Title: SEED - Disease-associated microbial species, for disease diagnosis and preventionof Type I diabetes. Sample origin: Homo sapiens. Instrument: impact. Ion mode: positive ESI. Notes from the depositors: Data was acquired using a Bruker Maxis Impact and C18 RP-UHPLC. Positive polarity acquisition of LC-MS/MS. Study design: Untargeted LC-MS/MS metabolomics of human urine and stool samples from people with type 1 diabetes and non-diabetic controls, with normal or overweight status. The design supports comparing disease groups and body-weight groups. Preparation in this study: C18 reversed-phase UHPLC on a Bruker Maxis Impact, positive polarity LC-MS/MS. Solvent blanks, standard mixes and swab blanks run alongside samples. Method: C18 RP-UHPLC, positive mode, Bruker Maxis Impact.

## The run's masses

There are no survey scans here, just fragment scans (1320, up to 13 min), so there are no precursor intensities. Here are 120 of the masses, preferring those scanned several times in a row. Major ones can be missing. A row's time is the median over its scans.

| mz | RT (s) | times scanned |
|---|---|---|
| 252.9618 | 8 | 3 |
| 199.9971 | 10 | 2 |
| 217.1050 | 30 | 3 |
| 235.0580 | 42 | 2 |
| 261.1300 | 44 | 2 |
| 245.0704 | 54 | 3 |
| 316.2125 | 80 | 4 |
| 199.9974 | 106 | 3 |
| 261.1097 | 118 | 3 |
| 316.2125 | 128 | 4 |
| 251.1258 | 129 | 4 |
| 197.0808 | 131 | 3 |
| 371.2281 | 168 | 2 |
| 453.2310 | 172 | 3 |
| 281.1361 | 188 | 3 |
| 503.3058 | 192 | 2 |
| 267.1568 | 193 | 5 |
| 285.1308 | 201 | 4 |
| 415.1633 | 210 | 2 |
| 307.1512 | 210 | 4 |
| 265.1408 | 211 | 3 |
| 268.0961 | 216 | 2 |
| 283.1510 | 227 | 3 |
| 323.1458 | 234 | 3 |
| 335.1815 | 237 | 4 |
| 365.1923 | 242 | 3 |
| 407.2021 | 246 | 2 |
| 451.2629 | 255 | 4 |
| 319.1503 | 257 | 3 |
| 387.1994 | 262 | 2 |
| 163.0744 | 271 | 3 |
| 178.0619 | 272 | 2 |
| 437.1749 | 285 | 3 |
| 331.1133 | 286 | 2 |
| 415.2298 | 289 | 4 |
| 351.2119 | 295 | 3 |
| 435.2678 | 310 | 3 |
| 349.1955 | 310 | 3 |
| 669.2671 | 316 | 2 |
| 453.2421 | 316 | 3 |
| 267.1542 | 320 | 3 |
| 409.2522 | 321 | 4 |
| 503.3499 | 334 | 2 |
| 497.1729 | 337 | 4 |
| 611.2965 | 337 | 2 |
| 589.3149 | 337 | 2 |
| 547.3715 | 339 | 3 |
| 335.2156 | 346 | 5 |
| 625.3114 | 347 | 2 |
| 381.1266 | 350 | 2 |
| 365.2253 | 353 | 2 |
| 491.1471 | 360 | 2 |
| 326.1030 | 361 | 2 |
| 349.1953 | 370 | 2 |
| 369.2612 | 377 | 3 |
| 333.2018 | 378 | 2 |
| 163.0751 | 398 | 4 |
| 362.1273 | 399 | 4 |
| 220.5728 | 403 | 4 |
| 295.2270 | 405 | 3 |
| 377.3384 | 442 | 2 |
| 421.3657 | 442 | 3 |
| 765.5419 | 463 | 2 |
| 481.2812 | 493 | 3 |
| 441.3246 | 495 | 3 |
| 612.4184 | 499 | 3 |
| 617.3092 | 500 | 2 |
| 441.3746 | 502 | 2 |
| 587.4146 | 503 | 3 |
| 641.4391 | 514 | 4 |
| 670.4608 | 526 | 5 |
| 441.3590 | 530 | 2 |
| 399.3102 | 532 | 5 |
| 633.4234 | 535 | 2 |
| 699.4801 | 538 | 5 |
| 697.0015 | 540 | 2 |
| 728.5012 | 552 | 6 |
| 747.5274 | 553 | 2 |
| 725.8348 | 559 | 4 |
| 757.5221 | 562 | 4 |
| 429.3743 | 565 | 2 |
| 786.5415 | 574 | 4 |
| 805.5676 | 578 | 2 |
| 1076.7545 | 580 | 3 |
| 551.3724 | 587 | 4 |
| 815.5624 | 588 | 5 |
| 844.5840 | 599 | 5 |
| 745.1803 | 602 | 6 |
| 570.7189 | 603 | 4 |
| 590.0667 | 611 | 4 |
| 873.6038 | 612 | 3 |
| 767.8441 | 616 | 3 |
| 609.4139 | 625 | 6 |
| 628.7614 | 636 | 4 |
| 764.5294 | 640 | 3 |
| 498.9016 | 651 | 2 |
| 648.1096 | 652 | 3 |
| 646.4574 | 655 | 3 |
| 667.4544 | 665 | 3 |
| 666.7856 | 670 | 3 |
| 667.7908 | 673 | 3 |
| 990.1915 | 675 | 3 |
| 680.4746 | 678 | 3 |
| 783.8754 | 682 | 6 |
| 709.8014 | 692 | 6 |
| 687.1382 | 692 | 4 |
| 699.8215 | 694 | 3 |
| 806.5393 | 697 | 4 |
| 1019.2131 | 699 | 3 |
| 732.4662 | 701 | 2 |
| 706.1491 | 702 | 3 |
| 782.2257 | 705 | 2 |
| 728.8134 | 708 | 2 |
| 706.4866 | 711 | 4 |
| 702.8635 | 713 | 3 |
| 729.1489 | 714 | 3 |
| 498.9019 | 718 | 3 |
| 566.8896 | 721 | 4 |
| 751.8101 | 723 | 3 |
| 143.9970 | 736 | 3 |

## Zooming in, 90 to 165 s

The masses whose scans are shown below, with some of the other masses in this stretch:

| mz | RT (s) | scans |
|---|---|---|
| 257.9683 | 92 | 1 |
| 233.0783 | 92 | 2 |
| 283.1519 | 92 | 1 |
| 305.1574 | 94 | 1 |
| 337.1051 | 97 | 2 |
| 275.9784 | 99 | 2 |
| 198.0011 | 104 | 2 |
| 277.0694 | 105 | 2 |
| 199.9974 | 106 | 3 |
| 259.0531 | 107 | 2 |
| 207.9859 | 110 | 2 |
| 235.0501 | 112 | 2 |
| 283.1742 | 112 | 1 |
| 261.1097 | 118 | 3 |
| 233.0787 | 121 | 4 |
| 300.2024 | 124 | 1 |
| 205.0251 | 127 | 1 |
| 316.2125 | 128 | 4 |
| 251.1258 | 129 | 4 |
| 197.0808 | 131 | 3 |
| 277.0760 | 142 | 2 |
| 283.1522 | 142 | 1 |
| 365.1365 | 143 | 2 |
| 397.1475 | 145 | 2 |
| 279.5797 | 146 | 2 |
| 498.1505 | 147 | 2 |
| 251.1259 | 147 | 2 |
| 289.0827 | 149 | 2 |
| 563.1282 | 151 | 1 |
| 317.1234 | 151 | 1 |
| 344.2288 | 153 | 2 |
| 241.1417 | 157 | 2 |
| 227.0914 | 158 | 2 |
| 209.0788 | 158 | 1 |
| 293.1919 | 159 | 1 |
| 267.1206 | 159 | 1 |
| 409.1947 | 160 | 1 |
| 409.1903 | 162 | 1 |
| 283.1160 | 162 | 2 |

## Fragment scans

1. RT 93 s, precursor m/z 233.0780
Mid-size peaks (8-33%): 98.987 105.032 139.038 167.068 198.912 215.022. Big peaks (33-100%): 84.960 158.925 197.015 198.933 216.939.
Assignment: Ion formula C11H14NaO4+; adduct and structure open. Another ion of the same compound would help confirm this. Some main peaks are unassigned, so the spectrum may be mixed.

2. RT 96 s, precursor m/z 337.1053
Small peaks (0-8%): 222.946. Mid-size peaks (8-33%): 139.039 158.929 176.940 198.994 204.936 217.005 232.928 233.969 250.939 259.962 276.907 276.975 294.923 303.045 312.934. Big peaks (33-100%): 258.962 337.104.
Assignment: Tentative composition C18H18NaO5+. Another ion of the same compound would help confirm this. Some main peaks are unassigned, so the spectrum may be mixed.

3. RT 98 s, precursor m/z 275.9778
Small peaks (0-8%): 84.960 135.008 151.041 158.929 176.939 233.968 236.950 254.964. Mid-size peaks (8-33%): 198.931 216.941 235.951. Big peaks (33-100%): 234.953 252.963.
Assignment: Reads as inorganic or metal-containing ion. Confidence 0.80.

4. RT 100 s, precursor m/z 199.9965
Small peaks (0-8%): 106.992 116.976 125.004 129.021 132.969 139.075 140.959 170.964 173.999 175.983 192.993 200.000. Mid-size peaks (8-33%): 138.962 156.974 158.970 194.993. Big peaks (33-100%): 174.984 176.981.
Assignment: Reads as inorganic or metal-containing ion. Confidence 0.80.

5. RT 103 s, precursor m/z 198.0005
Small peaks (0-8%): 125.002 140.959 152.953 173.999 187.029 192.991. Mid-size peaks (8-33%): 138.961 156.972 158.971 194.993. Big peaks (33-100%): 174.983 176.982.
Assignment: Reads as inorganic or metal-containing ion. Confidence 0.80.

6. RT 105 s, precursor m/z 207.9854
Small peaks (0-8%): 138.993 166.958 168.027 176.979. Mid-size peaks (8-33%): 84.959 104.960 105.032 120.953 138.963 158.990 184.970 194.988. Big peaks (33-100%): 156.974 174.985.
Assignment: Reads as inorganic or metal-containing ion. Confidence 0.80.

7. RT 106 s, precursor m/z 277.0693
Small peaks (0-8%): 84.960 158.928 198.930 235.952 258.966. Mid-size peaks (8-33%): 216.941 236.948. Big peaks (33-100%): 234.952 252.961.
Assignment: Reads as inorganic or metal-containing ion. Confidence 0.80.

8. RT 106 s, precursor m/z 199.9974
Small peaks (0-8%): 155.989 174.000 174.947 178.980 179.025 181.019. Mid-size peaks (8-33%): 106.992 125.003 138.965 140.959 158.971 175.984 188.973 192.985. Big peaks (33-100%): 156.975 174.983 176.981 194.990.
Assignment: Reads as inorganic or metal-containing ion. Confidence 0.80.

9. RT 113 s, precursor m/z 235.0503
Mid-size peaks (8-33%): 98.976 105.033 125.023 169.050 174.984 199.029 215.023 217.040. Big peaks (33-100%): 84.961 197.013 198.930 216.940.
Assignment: Mass differences fit H2O to 217.040, 2 H2O to 199.029. No formula scored well. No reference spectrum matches.

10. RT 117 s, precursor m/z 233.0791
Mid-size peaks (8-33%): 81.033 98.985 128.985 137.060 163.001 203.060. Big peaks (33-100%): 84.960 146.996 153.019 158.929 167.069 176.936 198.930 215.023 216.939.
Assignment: Ion formula C11H14NaO4+; adduct and structure open. Another ion of the same compound would help confirm this. Some main peaks are unassigned, so the spectrum may be mixed.

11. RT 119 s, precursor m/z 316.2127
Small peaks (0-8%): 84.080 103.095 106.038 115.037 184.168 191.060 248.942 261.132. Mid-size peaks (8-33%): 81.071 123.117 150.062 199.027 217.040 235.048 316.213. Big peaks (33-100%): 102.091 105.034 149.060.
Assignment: Likely formula C16H29NO5 ([M+H]+, ion C16H30NO5+). Confidence 0.86.
Ranked candidates for C16H29NO5 [M+H]+: 0.21 COC(=O)CCC(=O)OCCN1C(C)(C)CC(O)CC1(C)C | 0.06 COC(=O)CCC(=O)OC1CC(C)(C)N(CCO)C(C)(C)C1 (in silico) | 0.73 none of these
Fragment ions: 316.213 C16H30NO5+ (precursor) | 184.168 C11H22NO+ | 149.060 C9H9O2+ | 123.117 C9H15+ | 105.034 C7H5O+ | 102.091 C5H12NO+ | 84.080 C5H10N+ | 81.071 C6H9+

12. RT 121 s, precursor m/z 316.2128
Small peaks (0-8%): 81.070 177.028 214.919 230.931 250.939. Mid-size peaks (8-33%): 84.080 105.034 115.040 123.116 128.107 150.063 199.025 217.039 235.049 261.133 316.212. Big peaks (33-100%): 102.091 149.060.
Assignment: Tentative composition C16H30NO5+. Confidence 0.66.
Fragment ions: 316.212 C16H30NO5+ (precursor) | 149.060 C9H9O2+ | 123.116 C9H15+ | 115.040 C5H7O3+ | 105.034 C7H5O+ | 81.070 C6H9+

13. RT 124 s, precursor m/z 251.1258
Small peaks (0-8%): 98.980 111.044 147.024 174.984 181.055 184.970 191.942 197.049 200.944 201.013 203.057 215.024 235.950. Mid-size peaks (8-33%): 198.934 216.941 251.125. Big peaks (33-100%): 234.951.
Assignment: Likely formula C12H20O4 ([M+Na]+, ion C12H20NaO4+). Some main peaks are unassigned, so the spectrum may be mixed.

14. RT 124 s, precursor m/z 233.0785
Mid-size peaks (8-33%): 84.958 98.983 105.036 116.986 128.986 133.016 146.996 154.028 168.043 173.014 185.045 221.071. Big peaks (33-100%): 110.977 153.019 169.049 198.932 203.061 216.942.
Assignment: Ion formula C11H14NaO4+; adduct and structure open. Another ion of the same compound would help confirm this. Some main peaks are unassigned, so the spectrum may be mixed.

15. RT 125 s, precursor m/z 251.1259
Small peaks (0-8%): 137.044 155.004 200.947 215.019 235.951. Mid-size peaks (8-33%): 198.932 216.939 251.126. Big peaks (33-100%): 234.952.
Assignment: Likely formula C12H20O4 ([M+Na]+, ion C12H20NaO4+). Some main peaks are unassigned, so the spectrum may be mixed.

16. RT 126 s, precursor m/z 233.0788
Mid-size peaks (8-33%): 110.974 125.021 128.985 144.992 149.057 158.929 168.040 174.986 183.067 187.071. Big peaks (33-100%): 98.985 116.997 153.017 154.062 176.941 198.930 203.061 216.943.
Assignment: Ion formula C11H14NaO4+; adduct and structure open. Another ion of the same compound would help confirm this. Some main peaks are unassigned, so the spectrum may be mixed.

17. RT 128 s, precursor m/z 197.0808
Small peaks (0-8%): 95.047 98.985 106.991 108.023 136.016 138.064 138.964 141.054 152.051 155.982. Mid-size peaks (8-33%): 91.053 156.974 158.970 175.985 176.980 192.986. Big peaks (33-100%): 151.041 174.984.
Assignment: Tentative composition C10H13O4+. Confidence 0.64.
Ranked candidates for C10H12O4 [M+H]+: 0.29 Ethyl vanillate, CCOC(=O)c1ccc(O)c(OC)c1 | 0.71 none of these
Fragment ions: 151.041 C8H7O3+ | 141.054 C7H9O3+ | 91.053 C7H7+

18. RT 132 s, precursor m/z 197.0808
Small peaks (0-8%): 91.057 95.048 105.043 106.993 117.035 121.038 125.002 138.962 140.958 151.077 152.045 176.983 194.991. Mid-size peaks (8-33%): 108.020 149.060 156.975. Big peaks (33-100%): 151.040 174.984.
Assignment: Tentative composition C10H13O4+. Confidence 0.64.
Ranked candidates for C10H12O4 [M+H]+: 0.29 Ethyl vanillate, CCOC(=O)c1ccc(O)c(OC)c1 | 0.71 none of these
Fragment ions: 151.077 C9H11O2+ | 151.040 C8H7O3+ | 149.060 C9H9O2+ | 95.048 C6H7O+

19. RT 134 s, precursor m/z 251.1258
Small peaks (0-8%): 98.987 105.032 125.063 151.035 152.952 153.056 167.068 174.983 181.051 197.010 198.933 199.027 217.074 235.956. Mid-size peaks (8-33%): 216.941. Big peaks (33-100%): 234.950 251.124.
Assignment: Likely formula C12H20O4 ([M+Na]+, ion C12H20NaO4+). Some main peaks are unassigned, so the spectrum may be mixed.

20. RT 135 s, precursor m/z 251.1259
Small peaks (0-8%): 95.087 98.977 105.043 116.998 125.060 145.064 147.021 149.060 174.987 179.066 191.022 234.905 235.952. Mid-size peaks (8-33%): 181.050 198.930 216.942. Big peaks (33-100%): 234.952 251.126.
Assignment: Likely formula C12H20O4 ([M+Na]+, ion C12H20NaO4+). Some main peaks are unassigned, so the spectrum may be mixed.

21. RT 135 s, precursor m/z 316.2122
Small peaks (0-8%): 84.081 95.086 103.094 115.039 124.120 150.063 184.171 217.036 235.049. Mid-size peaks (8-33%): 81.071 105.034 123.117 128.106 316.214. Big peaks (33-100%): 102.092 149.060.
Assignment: Likely formula C16H29NO5 ([M+H]+, ion C16H30NO5+). Confidence 0.88.
Ranked candidates for C16H29NO5 [M+H]+: 0.21 COC(=O)CCC(=O)OCCN1C(C)(C)CC(O)CC1(C)C | 0.06 COC(=O)CCC(=O)OC1CC(C)(C)N(CCO)C(C)(C)C1 (in silico) | 0.73 none of these
Fragment ions: 316.214 C16H30NO5+ (precursor) | 184.171 C11H22NO+ | 149.060 C9H9O2+ | 128.106 C7H14NO+ | 123.117 C9H15+ | 115.039 C5H7O3+ | 105.034 C7H5O+ | 102.092 C5H12NO+ | 84.081 C5H10N+ | 81.071 C6H9+

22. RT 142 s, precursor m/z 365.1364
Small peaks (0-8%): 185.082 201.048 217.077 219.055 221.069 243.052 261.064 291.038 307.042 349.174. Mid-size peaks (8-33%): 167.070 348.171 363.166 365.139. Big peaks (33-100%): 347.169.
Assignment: Ion formula C20H22NaO5+; adduct and structure open. Another ion of the same compound would help confirm this. Some main peaks are unassigned, so the spectrum may be mixed.

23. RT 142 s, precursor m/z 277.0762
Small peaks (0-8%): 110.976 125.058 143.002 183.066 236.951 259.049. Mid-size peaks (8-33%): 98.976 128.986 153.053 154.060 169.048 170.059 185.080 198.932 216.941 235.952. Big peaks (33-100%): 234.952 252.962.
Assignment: Tentative composition C12H13N4O2S+. A better scan would help confirm this. Some main peaks are unassigned, so the spectrum may be mixed.

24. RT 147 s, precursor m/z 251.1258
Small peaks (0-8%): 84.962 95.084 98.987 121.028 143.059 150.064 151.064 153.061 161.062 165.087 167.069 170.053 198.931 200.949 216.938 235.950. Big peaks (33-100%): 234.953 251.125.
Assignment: Likely formula C12H20O4 ([M+Na]+, ion C12H20NaO4+).

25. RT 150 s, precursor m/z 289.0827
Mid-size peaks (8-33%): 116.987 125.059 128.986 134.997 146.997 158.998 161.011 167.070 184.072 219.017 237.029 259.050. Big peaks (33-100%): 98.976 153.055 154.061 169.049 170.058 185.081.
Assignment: Tentative composition C12H19KNaO4+. Another ion of the same compound would help confirm this. Some main peaks are unassigned, so the spectrum may be mixed.

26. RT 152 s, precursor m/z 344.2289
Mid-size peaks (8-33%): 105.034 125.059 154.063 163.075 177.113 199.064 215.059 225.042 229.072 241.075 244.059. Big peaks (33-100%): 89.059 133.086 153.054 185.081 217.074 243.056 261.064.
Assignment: Tentatively heptaethylene glycol, OCCOCCOCCOCCOCCOCCOCCO or a related isomer (C14H30O8, [M+NH4]+). Confidence 0.70.
Ranked candidates for C14H30O8 [M+NH4]+: 0.32 heptaethylene glycol, OCCOCCOCCOCCOCCOCCOCCO | 0.68 none of these
Fragment ions: 185.081 C9H13O4+ | 177.113 C8H17O4+ | 163.075 C10H11O2+ | 153.054 C8H9O3+ | 133.086 C6H13O3+ | 125.059 C7H9O2+ | 105.034 C7H5O+ | 89.059 C4H9O2+

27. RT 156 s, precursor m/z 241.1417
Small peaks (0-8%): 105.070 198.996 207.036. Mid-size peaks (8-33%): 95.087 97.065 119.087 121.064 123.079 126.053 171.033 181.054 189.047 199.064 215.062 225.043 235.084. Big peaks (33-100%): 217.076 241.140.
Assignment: No formula scored well. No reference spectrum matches.

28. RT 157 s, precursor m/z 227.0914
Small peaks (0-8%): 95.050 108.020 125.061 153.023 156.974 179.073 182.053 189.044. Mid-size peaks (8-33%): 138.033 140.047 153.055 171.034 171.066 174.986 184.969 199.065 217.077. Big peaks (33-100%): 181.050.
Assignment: Likely formula C11H14O5 ([M+H]+, ion C11H15O5+). Confidence 0.79.
Fragment ions: 181.050 C9H9O4+ | 179.073 C10H11O3+ | 171.066 C8H11O4+ | 153.055 C8H9O3+ | 125.061 C7H9O2+ | 95.050 C6H7O+

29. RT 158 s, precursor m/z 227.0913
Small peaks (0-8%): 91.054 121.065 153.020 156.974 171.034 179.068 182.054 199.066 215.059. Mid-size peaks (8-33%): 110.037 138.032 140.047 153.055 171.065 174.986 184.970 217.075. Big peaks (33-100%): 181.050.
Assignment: Likely formula C11H14O5 ([M+H]+, ion C11H15O5+). Confidence 0.79.
Fragment ions: 181.050 C9H9O4+ | 171.065 C8H11O4+ | 153.055 C8H9O3+ | 121.065 C8H9O+ | 91.054 C7H7+

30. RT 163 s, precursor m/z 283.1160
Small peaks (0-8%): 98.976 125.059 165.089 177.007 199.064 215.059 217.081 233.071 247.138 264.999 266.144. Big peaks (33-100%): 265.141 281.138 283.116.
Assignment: Tentative composition C14H19O6+. This spectrum alone may not be enough to confirm it.

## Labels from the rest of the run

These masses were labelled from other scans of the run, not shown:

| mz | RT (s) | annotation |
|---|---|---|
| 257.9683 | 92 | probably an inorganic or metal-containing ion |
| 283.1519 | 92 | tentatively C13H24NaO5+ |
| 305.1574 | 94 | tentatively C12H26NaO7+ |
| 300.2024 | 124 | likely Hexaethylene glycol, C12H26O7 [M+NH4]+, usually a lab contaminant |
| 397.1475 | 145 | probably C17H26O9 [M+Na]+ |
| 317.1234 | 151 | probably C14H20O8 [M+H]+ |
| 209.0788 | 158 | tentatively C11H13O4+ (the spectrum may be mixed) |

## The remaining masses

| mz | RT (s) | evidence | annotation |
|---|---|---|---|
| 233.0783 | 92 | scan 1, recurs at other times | probably C11H14NaO4+ (the spectrum may be mixed) (perhaps background, or a peak's tail) |
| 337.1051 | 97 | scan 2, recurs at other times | tentatively C18H18NaO5+ (the spectrum may be mixed) (perhaps background, or a peak's tail) |
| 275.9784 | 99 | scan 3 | probably an inorganic or metal-containing ion |
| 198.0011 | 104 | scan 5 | probably an inorganic or metal-containing ion |
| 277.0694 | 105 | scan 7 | probably an inorganic or metal-containing ion |
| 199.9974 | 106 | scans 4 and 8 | probably an inorganic or metal-containing ion |
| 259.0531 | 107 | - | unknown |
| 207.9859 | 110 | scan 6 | probably an inorganic or metal-containing ion |
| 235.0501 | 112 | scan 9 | unknown |
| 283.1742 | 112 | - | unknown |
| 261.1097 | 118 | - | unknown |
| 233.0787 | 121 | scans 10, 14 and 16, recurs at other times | probably C11H14NaO4+ (the spectrum may be mixed) (perhaps background, or a peak's tail) |
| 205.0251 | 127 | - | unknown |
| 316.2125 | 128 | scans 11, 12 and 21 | probably C16H29NO5 [M+H]+ |
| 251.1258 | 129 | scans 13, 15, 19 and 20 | probably C12H20O4 [M+Na]+ (the spectrum may be mixed) |
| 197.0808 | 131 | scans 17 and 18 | tentatively C10H13O4+ |
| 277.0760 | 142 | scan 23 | tentatively C12H13N4O2S+ (the spectrum may be mixed) |
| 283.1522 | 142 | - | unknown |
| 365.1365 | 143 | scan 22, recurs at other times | probably C20H22NaO5+ (the spectrum may be mixed) (perhaps background, or a peak's tail) |
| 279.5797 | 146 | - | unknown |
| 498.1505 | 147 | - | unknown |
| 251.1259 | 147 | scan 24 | probably C12H20O4 [M+Na]+ |
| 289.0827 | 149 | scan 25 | tentatively C12H19KNaO4+ (the spectrum may be mixed) |
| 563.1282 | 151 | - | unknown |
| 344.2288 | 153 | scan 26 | tentatively heptaethylene glycol or an isomer, C14H30O8 [M+NH4]+, usually a lab contaminant |
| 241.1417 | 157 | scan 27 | unknown |
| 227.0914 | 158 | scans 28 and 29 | probably C11H14O5 [M+H]+ |
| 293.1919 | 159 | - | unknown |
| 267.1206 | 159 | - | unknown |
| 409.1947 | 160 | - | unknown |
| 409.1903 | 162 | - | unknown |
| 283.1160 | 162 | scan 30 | tentatively C14H19O6+ |